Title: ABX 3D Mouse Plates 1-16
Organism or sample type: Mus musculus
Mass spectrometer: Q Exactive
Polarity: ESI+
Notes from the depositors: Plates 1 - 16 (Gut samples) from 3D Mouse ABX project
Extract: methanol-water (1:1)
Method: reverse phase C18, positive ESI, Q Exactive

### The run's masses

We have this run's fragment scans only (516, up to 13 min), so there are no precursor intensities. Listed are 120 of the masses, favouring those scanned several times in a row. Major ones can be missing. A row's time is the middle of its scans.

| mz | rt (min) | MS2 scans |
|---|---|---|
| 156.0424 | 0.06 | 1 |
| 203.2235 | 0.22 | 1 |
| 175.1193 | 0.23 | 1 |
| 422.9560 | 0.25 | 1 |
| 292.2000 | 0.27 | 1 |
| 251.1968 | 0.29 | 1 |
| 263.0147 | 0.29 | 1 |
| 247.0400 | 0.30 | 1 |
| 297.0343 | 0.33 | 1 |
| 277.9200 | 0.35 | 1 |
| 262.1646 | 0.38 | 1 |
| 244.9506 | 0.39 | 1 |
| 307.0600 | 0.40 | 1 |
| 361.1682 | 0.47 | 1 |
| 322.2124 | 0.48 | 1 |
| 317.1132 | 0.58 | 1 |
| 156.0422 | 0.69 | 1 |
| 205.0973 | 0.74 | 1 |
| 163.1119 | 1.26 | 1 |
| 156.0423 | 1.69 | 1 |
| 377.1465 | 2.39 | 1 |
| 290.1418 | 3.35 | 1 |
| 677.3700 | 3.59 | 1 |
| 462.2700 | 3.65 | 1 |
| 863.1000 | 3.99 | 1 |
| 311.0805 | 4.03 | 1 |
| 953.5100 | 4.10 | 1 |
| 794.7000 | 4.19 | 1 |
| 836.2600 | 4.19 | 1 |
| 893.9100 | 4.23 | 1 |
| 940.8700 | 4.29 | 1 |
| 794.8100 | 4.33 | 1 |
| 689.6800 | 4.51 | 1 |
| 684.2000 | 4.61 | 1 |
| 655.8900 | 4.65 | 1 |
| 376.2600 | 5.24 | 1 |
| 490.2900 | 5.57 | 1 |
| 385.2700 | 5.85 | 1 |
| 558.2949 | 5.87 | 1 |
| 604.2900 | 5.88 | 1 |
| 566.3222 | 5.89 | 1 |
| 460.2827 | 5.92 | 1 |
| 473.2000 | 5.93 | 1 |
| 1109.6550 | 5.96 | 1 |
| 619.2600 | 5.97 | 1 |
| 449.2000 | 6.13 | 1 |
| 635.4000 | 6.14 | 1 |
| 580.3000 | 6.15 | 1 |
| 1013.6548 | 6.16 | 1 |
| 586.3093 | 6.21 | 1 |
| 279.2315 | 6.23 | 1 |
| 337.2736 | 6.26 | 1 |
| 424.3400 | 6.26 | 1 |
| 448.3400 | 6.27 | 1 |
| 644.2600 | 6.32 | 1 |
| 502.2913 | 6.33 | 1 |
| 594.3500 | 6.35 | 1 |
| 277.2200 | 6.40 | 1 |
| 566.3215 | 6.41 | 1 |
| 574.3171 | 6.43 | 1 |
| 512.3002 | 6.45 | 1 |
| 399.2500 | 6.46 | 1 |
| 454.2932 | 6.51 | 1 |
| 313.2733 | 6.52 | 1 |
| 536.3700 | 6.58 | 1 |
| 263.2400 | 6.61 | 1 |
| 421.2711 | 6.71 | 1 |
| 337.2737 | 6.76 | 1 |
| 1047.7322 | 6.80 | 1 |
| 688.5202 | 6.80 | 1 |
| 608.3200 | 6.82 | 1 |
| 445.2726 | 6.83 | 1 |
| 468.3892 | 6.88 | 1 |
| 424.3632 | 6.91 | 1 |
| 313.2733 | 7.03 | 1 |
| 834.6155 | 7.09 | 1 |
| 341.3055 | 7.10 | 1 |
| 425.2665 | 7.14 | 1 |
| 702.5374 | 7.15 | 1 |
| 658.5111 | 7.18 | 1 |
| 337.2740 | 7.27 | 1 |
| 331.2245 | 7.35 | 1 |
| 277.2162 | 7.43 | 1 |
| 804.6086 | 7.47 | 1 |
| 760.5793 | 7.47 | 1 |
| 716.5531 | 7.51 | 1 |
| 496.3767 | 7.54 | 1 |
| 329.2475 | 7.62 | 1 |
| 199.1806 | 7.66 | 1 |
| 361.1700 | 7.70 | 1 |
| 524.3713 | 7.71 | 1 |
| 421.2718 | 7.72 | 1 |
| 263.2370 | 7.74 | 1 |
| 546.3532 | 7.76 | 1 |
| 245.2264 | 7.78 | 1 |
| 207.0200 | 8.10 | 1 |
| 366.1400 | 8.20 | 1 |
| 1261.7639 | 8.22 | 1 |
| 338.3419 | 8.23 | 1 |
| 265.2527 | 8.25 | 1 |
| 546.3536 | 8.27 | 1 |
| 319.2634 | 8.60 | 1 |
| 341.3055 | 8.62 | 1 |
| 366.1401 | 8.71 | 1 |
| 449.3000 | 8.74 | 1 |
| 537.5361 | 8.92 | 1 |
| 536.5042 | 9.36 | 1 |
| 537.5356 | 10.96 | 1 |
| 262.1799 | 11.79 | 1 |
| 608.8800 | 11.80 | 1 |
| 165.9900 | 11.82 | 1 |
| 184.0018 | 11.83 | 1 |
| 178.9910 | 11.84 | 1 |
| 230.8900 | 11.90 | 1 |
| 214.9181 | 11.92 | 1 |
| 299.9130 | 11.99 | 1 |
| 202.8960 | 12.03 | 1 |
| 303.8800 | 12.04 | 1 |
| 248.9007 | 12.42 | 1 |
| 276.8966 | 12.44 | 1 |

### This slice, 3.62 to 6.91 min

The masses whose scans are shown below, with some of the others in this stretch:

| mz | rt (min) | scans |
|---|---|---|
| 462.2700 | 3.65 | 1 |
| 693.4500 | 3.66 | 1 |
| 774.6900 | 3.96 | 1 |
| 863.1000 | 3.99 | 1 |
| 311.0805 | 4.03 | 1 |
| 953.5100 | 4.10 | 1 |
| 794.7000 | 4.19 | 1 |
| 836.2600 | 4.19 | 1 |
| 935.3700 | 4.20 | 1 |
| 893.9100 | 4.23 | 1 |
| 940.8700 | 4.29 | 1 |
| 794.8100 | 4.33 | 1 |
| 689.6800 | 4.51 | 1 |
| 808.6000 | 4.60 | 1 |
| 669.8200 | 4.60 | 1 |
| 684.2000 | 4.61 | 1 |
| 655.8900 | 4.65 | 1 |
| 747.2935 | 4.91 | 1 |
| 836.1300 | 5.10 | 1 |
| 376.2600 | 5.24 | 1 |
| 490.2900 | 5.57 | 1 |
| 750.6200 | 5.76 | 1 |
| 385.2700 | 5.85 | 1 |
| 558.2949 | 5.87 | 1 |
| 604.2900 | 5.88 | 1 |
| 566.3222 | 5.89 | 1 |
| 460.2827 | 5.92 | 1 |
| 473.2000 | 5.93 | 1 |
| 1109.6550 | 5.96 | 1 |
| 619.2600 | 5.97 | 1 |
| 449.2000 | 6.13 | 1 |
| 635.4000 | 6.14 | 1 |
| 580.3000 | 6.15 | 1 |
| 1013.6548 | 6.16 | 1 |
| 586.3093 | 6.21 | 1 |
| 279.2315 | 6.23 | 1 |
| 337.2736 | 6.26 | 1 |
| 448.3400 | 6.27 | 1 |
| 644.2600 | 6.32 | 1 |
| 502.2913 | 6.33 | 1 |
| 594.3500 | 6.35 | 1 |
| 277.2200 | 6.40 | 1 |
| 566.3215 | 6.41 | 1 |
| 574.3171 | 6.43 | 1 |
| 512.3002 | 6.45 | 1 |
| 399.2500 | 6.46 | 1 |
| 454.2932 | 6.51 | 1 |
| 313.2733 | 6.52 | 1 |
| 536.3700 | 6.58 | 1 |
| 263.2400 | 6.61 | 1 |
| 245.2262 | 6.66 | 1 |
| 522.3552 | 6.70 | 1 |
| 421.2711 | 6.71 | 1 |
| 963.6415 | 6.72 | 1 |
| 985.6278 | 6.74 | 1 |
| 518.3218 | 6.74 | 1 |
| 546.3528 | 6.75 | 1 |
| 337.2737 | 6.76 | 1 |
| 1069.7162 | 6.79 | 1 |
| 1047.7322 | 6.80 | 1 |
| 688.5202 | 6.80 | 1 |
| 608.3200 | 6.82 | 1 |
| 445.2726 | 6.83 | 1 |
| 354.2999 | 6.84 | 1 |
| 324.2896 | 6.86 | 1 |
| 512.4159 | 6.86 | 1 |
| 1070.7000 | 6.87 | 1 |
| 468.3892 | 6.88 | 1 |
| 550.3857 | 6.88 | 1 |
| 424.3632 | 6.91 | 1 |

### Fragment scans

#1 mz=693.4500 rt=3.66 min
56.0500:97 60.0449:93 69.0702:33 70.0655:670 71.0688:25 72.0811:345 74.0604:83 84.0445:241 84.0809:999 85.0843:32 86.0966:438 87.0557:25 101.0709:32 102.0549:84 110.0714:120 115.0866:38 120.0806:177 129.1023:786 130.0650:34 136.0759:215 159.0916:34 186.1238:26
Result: By mass alone: 136.0759 C8H10NO+, 129.1023 C6H13N2O+, 120.0806 C8H10N+, 110.0714 C5H8N3+, 102.0549 C4H8NO2+, 86.0966 C5H12N+, 84.0809 C5H10N+, 84.0445 C4H6NO+, 74.0604 C3H8NO+, 72.0811 C4H10N+, 70.0655 C4H8N+, 60.0449 C2H6NO+, 56.0500 C3H6N+. No formula scored well. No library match.

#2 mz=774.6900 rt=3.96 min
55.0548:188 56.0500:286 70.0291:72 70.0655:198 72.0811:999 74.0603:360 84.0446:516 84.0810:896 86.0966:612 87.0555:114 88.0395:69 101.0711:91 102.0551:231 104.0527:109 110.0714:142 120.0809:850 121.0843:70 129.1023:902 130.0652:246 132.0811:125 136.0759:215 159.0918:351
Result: By mass alone: 159.0918 C10H11N2+, 136.0759 C8H10NO+, 132.0811 C9H10N+, 130.0652 C9H8N+, 129.1023 C6H13N2O+, 120.0809 C8H10N+, 110.0714 C5H8N3+, 102.0551 C4H8NO2+, 101.0711 C4H9N2O+, 88.0395 C3H6NO2+, 87.0555 C3H7N2O+, 86.0966 C5H12N+, 84.0810 C5H10N+, 84.0446 C4H6NO+, 74.0603 C3H8NO+, 72.0811 C4H10N+, 70.0655 C4H8N+, 70.0291 C3H4NO+, 56.0500 C3H6N+, 55.0548 C4H7+. No formula scored well. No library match.

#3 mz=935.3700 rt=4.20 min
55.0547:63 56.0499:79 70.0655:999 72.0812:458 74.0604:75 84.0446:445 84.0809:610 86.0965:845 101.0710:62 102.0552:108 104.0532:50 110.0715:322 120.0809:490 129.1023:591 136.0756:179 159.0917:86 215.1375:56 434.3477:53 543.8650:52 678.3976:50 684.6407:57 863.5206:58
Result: By mass alone: 159.0917 C10H11N2+, 136.0756 C8H10NO+, 129.1023 C6H13N2O+, 120.0809 C8H10N+, 110.0715 C5H8N3+, 102.0552 C4H8NO2+, 101.0710 C4H9N2O+, 86.0965 C5H12N+, 84.0809 C5H10N+, 84.0446 C4H6NO+, 74.0604 C3H8NO+, 72.0812 C4H10N+, 70.0655 C4H8N+, 56.0499 C3H6N+, 55.0547 C4H7+. No formula scored well. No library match.

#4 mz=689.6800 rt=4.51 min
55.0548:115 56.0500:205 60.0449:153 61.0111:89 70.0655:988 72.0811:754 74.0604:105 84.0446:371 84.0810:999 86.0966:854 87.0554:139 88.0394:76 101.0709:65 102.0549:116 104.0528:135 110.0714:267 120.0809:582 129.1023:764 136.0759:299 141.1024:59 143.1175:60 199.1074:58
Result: By mass alone: 141.1024 C7H13N2O+, 136.0759 C8H10NO+, 129.1023 C6H13N2O+, 120.0809 C8H10N+, 110.0714 C5H8N3+, 102.0549 C4H8NO2+, 101.0709 C4H9N2O+, 88.0394 C3H6NO2+, 87.0554 C3H7N2O+, 86.0966 C5H12N+, 84.0810 C5H10N+, 84.0446 C4H6NO+, 74.0604 C3H8NO+, 72.0811 C4H10N+, 70.0655 C4H8N+, 60.0449 C2H6NO+, 56.0500 C3H6N+, 55.0548 C4H7+. No formula scored well. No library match.

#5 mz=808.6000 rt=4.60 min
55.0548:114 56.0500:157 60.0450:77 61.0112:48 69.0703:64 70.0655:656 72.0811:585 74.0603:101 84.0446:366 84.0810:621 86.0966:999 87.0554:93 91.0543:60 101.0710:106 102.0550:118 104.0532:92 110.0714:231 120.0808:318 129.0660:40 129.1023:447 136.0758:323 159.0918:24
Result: By mass alone: 136.0758 C8H10NO+, 129.1023 C6H13N2O+, 120.0808 C8H10N+, 110.0714 C5H8N3+, 102.0550 C4H8NO2+, 101.0710 C4H9N2O+, 91.0543 C7H7+, 87.0554 C3H7N2O+, 86.0966 C5H12N+, 84.0810 C5H10N+, 84.0446 C4H6NO+, 74.0603 C3H8NO+, 72.0811 C4H10N+, 70.0655 C4H8N+, 69.0703 C5H9+, 60.0450 C2H6NO+, 56.0500 C3H6N+, 55.0548 C4H7+. No formula scored well. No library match.

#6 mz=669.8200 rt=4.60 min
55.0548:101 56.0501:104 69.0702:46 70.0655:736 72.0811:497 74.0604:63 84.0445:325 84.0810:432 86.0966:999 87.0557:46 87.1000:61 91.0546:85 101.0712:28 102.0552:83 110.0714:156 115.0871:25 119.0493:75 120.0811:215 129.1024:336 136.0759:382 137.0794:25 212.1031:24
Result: By mass alone: 136.0759 C8H10NO+, 129.1024 C6H13N2O+, 120.0811 C8H10N+, 110.0714 C5H8N3+, 102.0552 C4H8NO2+, 91.0546 C7H7+, 86.0966 C5H12N+, 84.0810 C5H10N+, 84.0445 C4H6NO+, 74.0604 C3H8NO+, 72.0811 C4H10N+, 70.0655 C4H8N+, 56.0501 C3H6N+, 55.0548 C4H7+. No formula scored well. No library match.

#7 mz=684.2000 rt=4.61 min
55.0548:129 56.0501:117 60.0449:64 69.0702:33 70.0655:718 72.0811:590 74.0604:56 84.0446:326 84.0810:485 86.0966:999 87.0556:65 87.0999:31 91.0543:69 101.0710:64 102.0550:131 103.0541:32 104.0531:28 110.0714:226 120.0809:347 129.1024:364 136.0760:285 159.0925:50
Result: By mass alone: 136.0760 C8H10NO+, 129.1024 C6H13N2O+, 120.0809 C8H10N+, 110.0714 C5H8N3+, 102.0550 C4H8NO2+, 101.0710 C4H9N2O+, 91.0543 C7H7+, 87.0556 C3H7N2O+, 86.0966 C5H12N+, 84.0810 C5H10N+, 84.0446 C4H6NO+, 74.0604 C3H8NO+, 72.0811 C4H10N+, 70.0655 C4H8N+, 60.0449 C2H6NO+, 56.0501 C3H6N+, 55.0548 C4H7+. No formula scored well. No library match.

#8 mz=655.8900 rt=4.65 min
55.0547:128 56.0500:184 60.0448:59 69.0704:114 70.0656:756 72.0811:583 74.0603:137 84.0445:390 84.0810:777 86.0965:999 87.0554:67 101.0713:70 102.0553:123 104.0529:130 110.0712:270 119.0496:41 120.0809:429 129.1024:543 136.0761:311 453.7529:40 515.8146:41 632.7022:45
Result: By mass alone: 136.0761 C8H10NO+, 129.1024 C6H13N2O+, 120.0809 C8H10N+, 110.0712 C5H8N3+, 102.0553 C4H8NO2+, 101.0713 C4H9N2O+, 87.0554 C3H7N2O+, 86.0965 C5H12N+, 84.0810 C5H10N+, 84.0445 C4H6NO+, 74.0603 C3H8NO+, 72.0811 C4H10N+, 70.0656 C4H8N+, 69.0704 C5H9+, 60.0448 C2H6NO+, 56.0500 C3H6N+, 55.0547 C4H7+. No formula scored well. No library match.

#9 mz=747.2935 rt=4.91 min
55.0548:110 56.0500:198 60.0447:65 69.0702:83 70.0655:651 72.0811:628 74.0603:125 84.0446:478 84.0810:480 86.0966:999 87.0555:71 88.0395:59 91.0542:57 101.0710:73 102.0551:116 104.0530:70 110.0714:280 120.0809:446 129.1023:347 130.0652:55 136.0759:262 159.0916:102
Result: By mass alone: 159.0916 C10H11N2+, 136.0759 C8H10NO+, 130.0652 C9H8N+, 129.1023 C6H13N2O+, 120.0809 C8H10N+, 110.0714 C5H8N3+, 102.0551 C4H8NO2+, 101.0710 C4H9N2O+, 91.0542 C7H7+, 88.0395 C3H6NO2+, 87.0555 C3H7N2O+, 86.0966 C5H12N+, 84.0810 C5H10N+, 84.0446 C4H6NO+, 74.0603 C3H8NO+, 72.0811 C4H10N+, 70.0655 C4H8N+, 69.0702 C5H9+, 60.0447 C2H6NO+, 56.0500 C3H6N+, 55.0548 C4H7+. Formula candidates: C31H47N4O17+, score 0.23. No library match.

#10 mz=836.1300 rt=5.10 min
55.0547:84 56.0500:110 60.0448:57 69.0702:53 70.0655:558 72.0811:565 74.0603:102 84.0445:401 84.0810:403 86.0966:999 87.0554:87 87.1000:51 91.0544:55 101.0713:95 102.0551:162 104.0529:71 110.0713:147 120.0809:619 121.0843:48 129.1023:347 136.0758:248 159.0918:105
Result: By mass alone: 159.0918 C10H11N2+, 136.0758 C8H10NO+, 129.1023 C6H13N2O+, 120.0809 C8H10N+, 110.0713 C5H8N3+, 102.0551 C4H8NO2+, 101.0713 C4H9N2O+, 91.0544 C7H7+, 87.0554 C3H7N2O+, 86.0966 C5H12N+, 84.0810 C5H10N+, 84.0445 C4H6NO+, 74.0603 C3H8NO+, 72.0811 C4H10N+, 70.0655 C4H8N+, 69.0702 C5H9+, 60.0448 C2H6NO+, 56.0500 C3H6N+, 55.0547 C4H7+. No formula scored well. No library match.

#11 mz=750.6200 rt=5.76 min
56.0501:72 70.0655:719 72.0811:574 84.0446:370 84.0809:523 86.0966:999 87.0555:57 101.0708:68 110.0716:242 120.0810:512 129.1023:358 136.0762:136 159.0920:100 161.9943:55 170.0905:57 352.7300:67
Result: By mass alone: 159.0920 C10H11N2+, 136.0762 C8H10NO+, 129.1023 C6H13N2O+, 120.0810 C8H10N+, 110.0716 C5H8N3+, 101.0708 C4H9N2O+, 87.0555 C3H7N2O+, 86.0966 C5H12N+, 84.0809 C5H10N+, 84.0446 C4H6NO+, 72.0811 C4H10N+, 70.0655 C4H8N+, 56.0501 C3H6N+. Formula candidates: C40H84N3O9+, score 0.08. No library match.

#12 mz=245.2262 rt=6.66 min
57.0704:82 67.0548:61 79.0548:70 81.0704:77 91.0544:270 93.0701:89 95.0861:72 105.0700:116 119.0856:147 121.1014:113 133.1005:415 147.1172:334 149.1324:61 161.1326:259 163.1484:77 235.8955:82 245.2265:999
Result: Composition C18H29+; not identified further. Estimated probability 1.00.
Possible structures for C18H30O [M+H-H2O]+ (probability):
- octadeca-7,9,12,15-tetraen-6-ol, CCC=CCC=CCC=CC=CC(O)CCCCC: 0.44
- octadeca-3,6,10,12-tetraen-9-ol, CCC=CCC=CCC(O)C=CC=CCCCCC: 0.06
- octadeca-4,6,9,12-tetraen-3-ol, CCCCCC=CCC=CCC=CC=CC(O)CC: 0.04
- none of these: 0.46
Annotated peaks:
- 57.0704: C4H9+ (C14H20 lost)
- 67.0548: C5H7+ (C13H22 lost)
- 79.0548: C6H7+ (C12H22 lost)
- 81.0704: C6H9+ (C12H20 lost)
- 91.0544: C7H7+ (C11H22 lost)
- 93.0701: C7H9+ (C11H20 lost)
- 95.0861: C7H11+ (C11H18 lost)
- 105.0700: C8H9+ (C10H20 lost)
- 119.0856: C9H11+ (C9H18 lost)
- 121.1014: C9H13+ (C9H16 lost)
- 133.1005: C10H13+ (C8H16 lost)
- 147.1172: C11H15+ (C7H14 lost)
- 149.1324: C11H17+ (C7H12 lost)
- 161.1326: C12H17+ (C6H12 lost)
- 163.1484: C12H19+ (C6H10 lost)
- 245.2265: C18H29+ (precursor)

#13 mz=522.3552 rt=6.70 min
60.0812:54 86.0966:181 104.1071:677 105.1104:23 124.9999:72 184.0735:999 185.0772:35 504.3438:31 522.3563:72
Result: lysophosphatidylcholine; LPC 18:1; C26H52NO7P; [M+H]+.
Annotated peaks:
- 60.0812: C3H10N+
- 86.0966: C5H12N+
- 104.1071: C5H14NO+
- 124.9999: C2H6O4P+
- 184.0735: C5H15NO4P+
- 522.3563: C26H53NO7P+ (precursor)

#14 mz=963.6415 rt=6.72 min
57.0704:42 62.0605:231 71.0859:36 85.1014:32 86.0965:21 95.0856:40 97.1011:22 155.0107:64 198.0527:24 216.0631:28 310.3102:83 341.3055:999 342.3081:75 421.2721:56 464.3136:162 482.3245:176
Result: Composition C46H97N2O14P2+; not identified further. Estimated probability 0.96.
Annotated peaks:
- 57.0704: C4H9+
- 62.0605: C2H8NO+
- 155.0107: C3H8O5P+
- 310.3102: C20H40NO+
- 341.3055: C21H41O3+
- 464.3136: C23H47NO6P+
- 482.3245: C23H49NO7P+

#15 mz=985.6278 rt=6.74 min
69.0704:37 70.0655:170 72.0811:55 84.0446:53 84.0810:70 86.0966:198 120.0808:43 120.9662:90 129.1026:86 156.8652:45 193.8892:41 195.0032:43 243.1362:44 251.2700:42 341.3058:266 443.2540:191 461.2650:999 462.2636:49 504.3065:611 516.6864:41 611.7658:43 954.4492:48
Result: Composition C46H96N2NaO14P2+; not identified further. Estimated probability 0.97. Class: Glycerophospholipids.
Annotated peaks:
- 70.0655: C4H8N+
- 72.0811: C4H10N+
- 84.0446: C4H6NO+
- 84.0810: C5H10N+
- 86.0966: C5H12N+
- 120.0808: C8H10N+
- 129.1026: C6H13N2O+
- 504.3065: C23H48NNaO7P+

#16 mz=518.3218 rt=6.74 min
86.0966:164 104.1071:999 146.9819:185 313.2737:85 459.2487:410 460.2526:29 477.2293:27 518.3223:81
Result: Lipid LPC 16:0 (C24H50NO7P, [M+Na]+), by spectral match. (lysophosphatidylcholine).
Annotated peaks:
- 86.0966: C5H12N+
- 104.1071: C5H14NO+
- 146.9819: C2H5NaO4P+
- 313.2737: C19H37O3+
- 459.2487: C21H41NaO7P+ (C3H9N lost)
- 518.3223: C24H50NNaO7P+ (precursor)

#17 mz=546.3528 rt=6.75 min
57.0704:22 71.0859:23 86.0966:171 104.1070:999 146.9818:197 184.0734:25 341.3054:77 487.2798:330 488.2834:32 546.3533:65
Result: Composition C26H54NNaO7P+; not identified further. Estimated probability 1.00. Class: Glycerophospholipids.
Annotated peaks:
- 86.0966: C5H12N+
- 104.1070: C5H14NO+
- 146.9818: C2H5NaO4P+
- 341.3054: C21H41O3+
- 487.2798: C23H45NaO7P+ (C3H9N lost)
- 546.3533: C26H54NNaO7P+ (precursor)

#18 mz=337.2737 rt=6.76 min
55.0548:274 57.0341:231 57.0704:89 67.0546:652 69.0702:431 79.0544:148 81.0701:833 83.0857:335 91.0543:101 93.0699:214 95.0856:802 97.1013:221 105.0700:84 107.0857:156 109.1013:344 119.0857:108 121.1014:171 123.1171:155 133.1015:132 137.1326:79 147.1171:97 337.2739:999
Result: Composition C21H37O3+; not identified further. Estimated probability 1.00.
Annotated peaks:
- 55.0548: C4H7+
- 57.0341: C3H5O+
- 57.0704: C4H9+
- 67.0546: C5H7+
- 69.0702: C5H9+
- 79.0544: C6H7+
- 81.0701: C6H9+
- 83.0857: C6H11+
- 91.0543: C7H7+
- 93.0699: C7H9+
- 95.0856: C7H11+
- 97.1013: C7H13+
- 105.0700: C8H9+
- 107.0857: C8H11+
- 109.1013: C8H13+
- 119.0857: C9H11+
- 121.1014: C9H13+
- 123.1171: C9H15+
- 133.1015: C10H13+
- 137.1326: C10H17+
- 147.1171: C11H15+ (C10H22O3 lost)
- 337.2739: C21H37O3+ (precursor)

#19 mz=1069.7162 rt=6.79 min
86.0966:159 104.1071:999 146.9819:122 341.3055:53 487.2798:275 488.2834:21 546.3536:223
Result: Composition C52H108N2NaO14P2+; not identified further. Estimated probability 0.99.
Annotated peaks:
- 86.0966: C5H12N+
- 104.1071: C5H14NO+
- 146.9819: C2H5NaO4P+

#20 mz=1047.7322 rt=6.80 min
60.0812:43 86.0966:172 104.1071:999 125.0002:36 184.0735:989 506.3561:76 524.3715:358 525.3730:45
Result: Composition C52H109N2O14P2+; not identified further. Estimated probability 0.99. Class: Glycerophospholipids.
Annotated peaks:
- 60.0812: C3H10N+
- 86.0966: C5H12N+
- 104.1071: C5H14NO+
- 184.0735: C5H15NO4P+

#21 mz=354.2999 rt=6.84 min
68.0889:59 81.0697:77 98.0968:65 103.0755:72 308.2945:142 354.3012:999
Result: Composition C21H40NO3+; not identified further. Estimated probability 0.99.
Possible structures for C21H39NO3 [M+H]+ (probability):
- 1,3,4,4-tetrabutyl-5-oxopyrrolidine-2-carboxylic acid, CCCCC1C(C(=O)O)N(CCCC)C(=O)C1(CCCC)CCCC: 0.11
- none of these: 0.89
Annotated peaks:
- 81.0697: C6H9+
- 98.0968: C6H12N+
- 103.0755: C5H11O2+
- 308.2945: C20H38NO+ (CH2O2 lost)
- 354.3012: C21H40NO3+ (precursor)

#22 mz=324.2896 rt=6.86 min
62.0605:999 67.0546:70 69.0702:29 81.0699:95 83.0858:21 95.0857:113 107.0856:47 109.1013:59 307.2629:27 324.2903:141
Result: [M+H]+ of NAE 18:2, C20H37NO2. Estimated probability 0.98.
Annotated peaks:
- 62.0605: C2H8NO+
- 67.0546: C5H7+
- 81.0699: C6H9+
- 95.0857: C7H11+
- 107.0856: C8H11+
- 109.1013: C8H13+
- 324.2903: C20H38NO2+ (precursor)

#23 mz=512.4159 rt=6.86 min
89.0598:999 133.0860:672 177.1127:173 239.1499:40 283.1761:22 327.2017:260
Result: C26H58NO8+; most likely C26H54O8 as [M+NH4]+. No structure assigned. Estimated probability 0.96.
Annotated peaks:
- 89.0598: C4H9O2+
- 133.0860: C6H13O3+
- 177.1127: C8H17O4+
- 327.2017: C14H31O8+ (C12H27N lost)

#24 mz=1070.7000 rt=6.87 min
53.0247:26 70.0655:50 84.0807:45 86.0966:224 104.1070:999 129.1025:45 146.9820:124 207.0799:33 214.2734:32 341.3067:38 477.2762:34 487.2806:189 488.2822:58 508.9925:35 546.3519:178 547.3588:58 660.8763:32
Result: By mass alone: 104.1070 C5H14NO+, 86.0966 C5H12N+. No formula scored well. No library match.

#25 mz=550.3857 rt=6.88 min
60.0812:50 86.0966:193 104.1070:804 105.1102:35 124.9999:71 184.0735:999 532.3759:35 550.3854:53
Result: LPC 20:1, C28H56NO7P, [M+H]+; lysophosphatidylcholine by its class-specific fragments.
Annotated peaks:
- 60.0812: C3H10N+
- 86.0966: C5H12N+
- 104.1070: C5H14NO+
- 124.9999: C2H6O4P+
- 184.0735: C5H15NO4P+
- 550.3854: C28H57NO7P+ (precursor)

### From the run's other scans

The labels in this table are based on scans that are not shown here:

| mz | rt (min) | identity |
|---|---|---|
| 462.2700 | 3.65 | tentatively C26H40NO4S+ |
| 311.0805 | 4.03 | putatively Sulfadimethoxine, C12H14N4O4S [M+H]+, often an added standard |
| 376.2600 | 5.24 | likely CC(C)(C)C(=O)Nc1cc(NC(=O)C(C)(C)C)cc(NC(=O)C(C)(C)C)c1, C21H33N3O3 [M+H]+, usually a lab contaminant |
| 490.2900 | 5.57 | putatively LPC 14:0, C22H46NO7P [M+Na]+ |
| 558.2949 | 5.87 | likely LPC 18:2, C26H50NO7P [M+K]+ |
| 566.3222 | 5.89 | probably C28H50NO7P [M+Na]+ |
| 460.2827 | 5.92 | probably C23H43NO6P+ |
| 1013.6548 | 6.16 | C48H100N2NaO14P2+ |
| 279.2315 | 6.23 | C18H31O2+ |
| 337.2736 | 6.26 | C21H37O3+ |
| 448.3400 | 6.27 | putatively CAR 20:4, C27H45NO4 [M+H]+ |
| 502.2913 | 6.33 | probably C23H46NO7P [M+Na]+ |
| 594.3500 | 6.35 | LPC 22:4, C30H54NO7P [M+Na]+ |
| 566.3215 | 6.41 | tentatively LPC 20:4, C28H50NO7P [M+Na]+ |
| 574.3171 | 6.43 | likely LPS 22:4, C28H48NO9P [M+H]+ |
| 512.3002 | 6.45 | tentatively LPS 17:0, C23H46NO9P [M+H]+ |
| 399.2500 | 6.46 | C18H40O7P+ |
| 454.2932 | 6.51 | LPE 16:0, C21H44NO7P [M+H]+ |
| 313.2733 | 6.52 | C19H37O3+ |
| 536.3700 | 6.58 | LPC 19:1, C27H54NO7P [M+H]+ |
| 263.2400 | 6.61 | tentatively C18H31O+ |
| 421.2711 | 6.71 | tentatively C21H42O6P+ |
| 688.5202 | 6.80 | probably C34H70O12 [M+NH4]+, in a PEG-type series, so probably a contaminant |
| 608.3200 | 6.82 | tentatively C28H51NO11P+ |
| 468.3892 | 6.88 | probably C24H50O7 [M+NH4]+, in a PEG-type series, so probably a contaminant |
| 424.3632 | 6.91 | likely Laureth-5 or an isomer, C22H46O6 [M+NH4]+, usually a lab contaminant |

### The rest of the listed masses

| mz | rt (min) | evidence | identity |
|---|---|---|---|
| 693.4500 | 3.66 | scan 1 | unlabelled |
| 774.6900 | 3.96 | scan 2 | unlabelled |
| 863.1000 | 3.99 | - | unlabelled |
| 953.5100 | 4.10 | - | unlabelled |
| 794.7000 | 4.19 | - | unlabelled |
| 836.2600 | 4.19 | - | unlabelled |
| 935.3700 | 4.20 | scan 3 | unlabelled |
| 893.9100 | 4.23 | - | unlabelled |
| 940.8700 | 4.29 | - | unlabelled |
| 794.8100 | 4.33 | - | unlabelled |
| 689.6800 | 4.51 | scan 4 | unlabelled |
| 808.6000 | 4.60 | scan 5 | unlabelled |
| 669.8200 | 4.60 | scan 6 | unlabelled |
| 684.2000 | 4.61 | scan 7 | unlabelled |
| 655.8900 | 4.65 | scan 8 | unlabelled |
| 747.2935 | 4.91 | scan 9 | unlabelled |
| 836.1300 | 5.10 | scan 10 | unlabelled |
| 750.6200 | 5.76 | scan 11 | unlabelled |
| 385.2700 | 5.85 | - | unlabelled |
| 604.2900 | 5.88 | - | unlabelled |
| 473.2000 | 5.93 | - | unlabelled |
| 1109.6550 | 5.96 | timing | probably [2M+Na]+ of the molecule that gives 566.3222 (C28H50NO7P) |
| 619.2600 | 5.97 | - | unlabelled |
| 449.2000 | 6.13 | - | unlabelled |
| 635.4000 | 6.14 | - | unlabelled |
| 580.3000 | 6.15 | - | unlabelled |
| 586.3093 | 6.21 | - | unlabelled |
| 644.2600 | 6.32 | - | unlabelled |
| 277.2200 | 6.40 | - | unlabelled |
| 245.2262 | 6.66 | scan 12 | C18H29+ |
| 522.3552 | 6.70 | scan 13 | LPC 18:1, C26H52NO7P [M+H]+ |
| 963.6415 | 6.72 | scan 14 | C46H97N2O14P2+ |
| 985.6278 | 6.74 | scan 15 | C46H96N2NaO14P2+ |
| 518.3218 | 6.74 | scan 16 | putatively LPC 16:0, C24H50NO7P [M+Na]+ |
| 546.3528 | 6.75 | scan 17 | C26H54NNaO7P+ |
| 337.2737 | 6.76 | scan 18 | C21H37O3+ |
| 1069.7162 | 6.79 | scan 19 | C52H108N2NaO14P2+ |
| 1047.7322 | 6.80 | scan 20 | C52H109N2O14P2+ |
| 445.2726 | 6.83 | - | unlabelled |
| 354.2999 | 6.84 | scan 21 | C21H40NO3+ |
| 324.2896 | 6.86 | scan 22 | NAE 18:2, C20H37NO2 [M+H]+ |
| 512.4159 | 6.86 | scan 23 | probably C26H54O8 [M+NH4]+, in a PEG-type series, so probably a contaminant |
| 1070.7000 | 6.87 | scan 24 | unlabelled |
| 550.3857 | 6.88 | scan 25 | LPC 20:1, C28H56NO7P [M+H]+ |

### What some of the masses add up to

- At 5.89 min, 2 masses probably come from one molecule, C28H50NO7P: 566.3222 [M+Na]+ and 1109.6550 [2M+Na]+.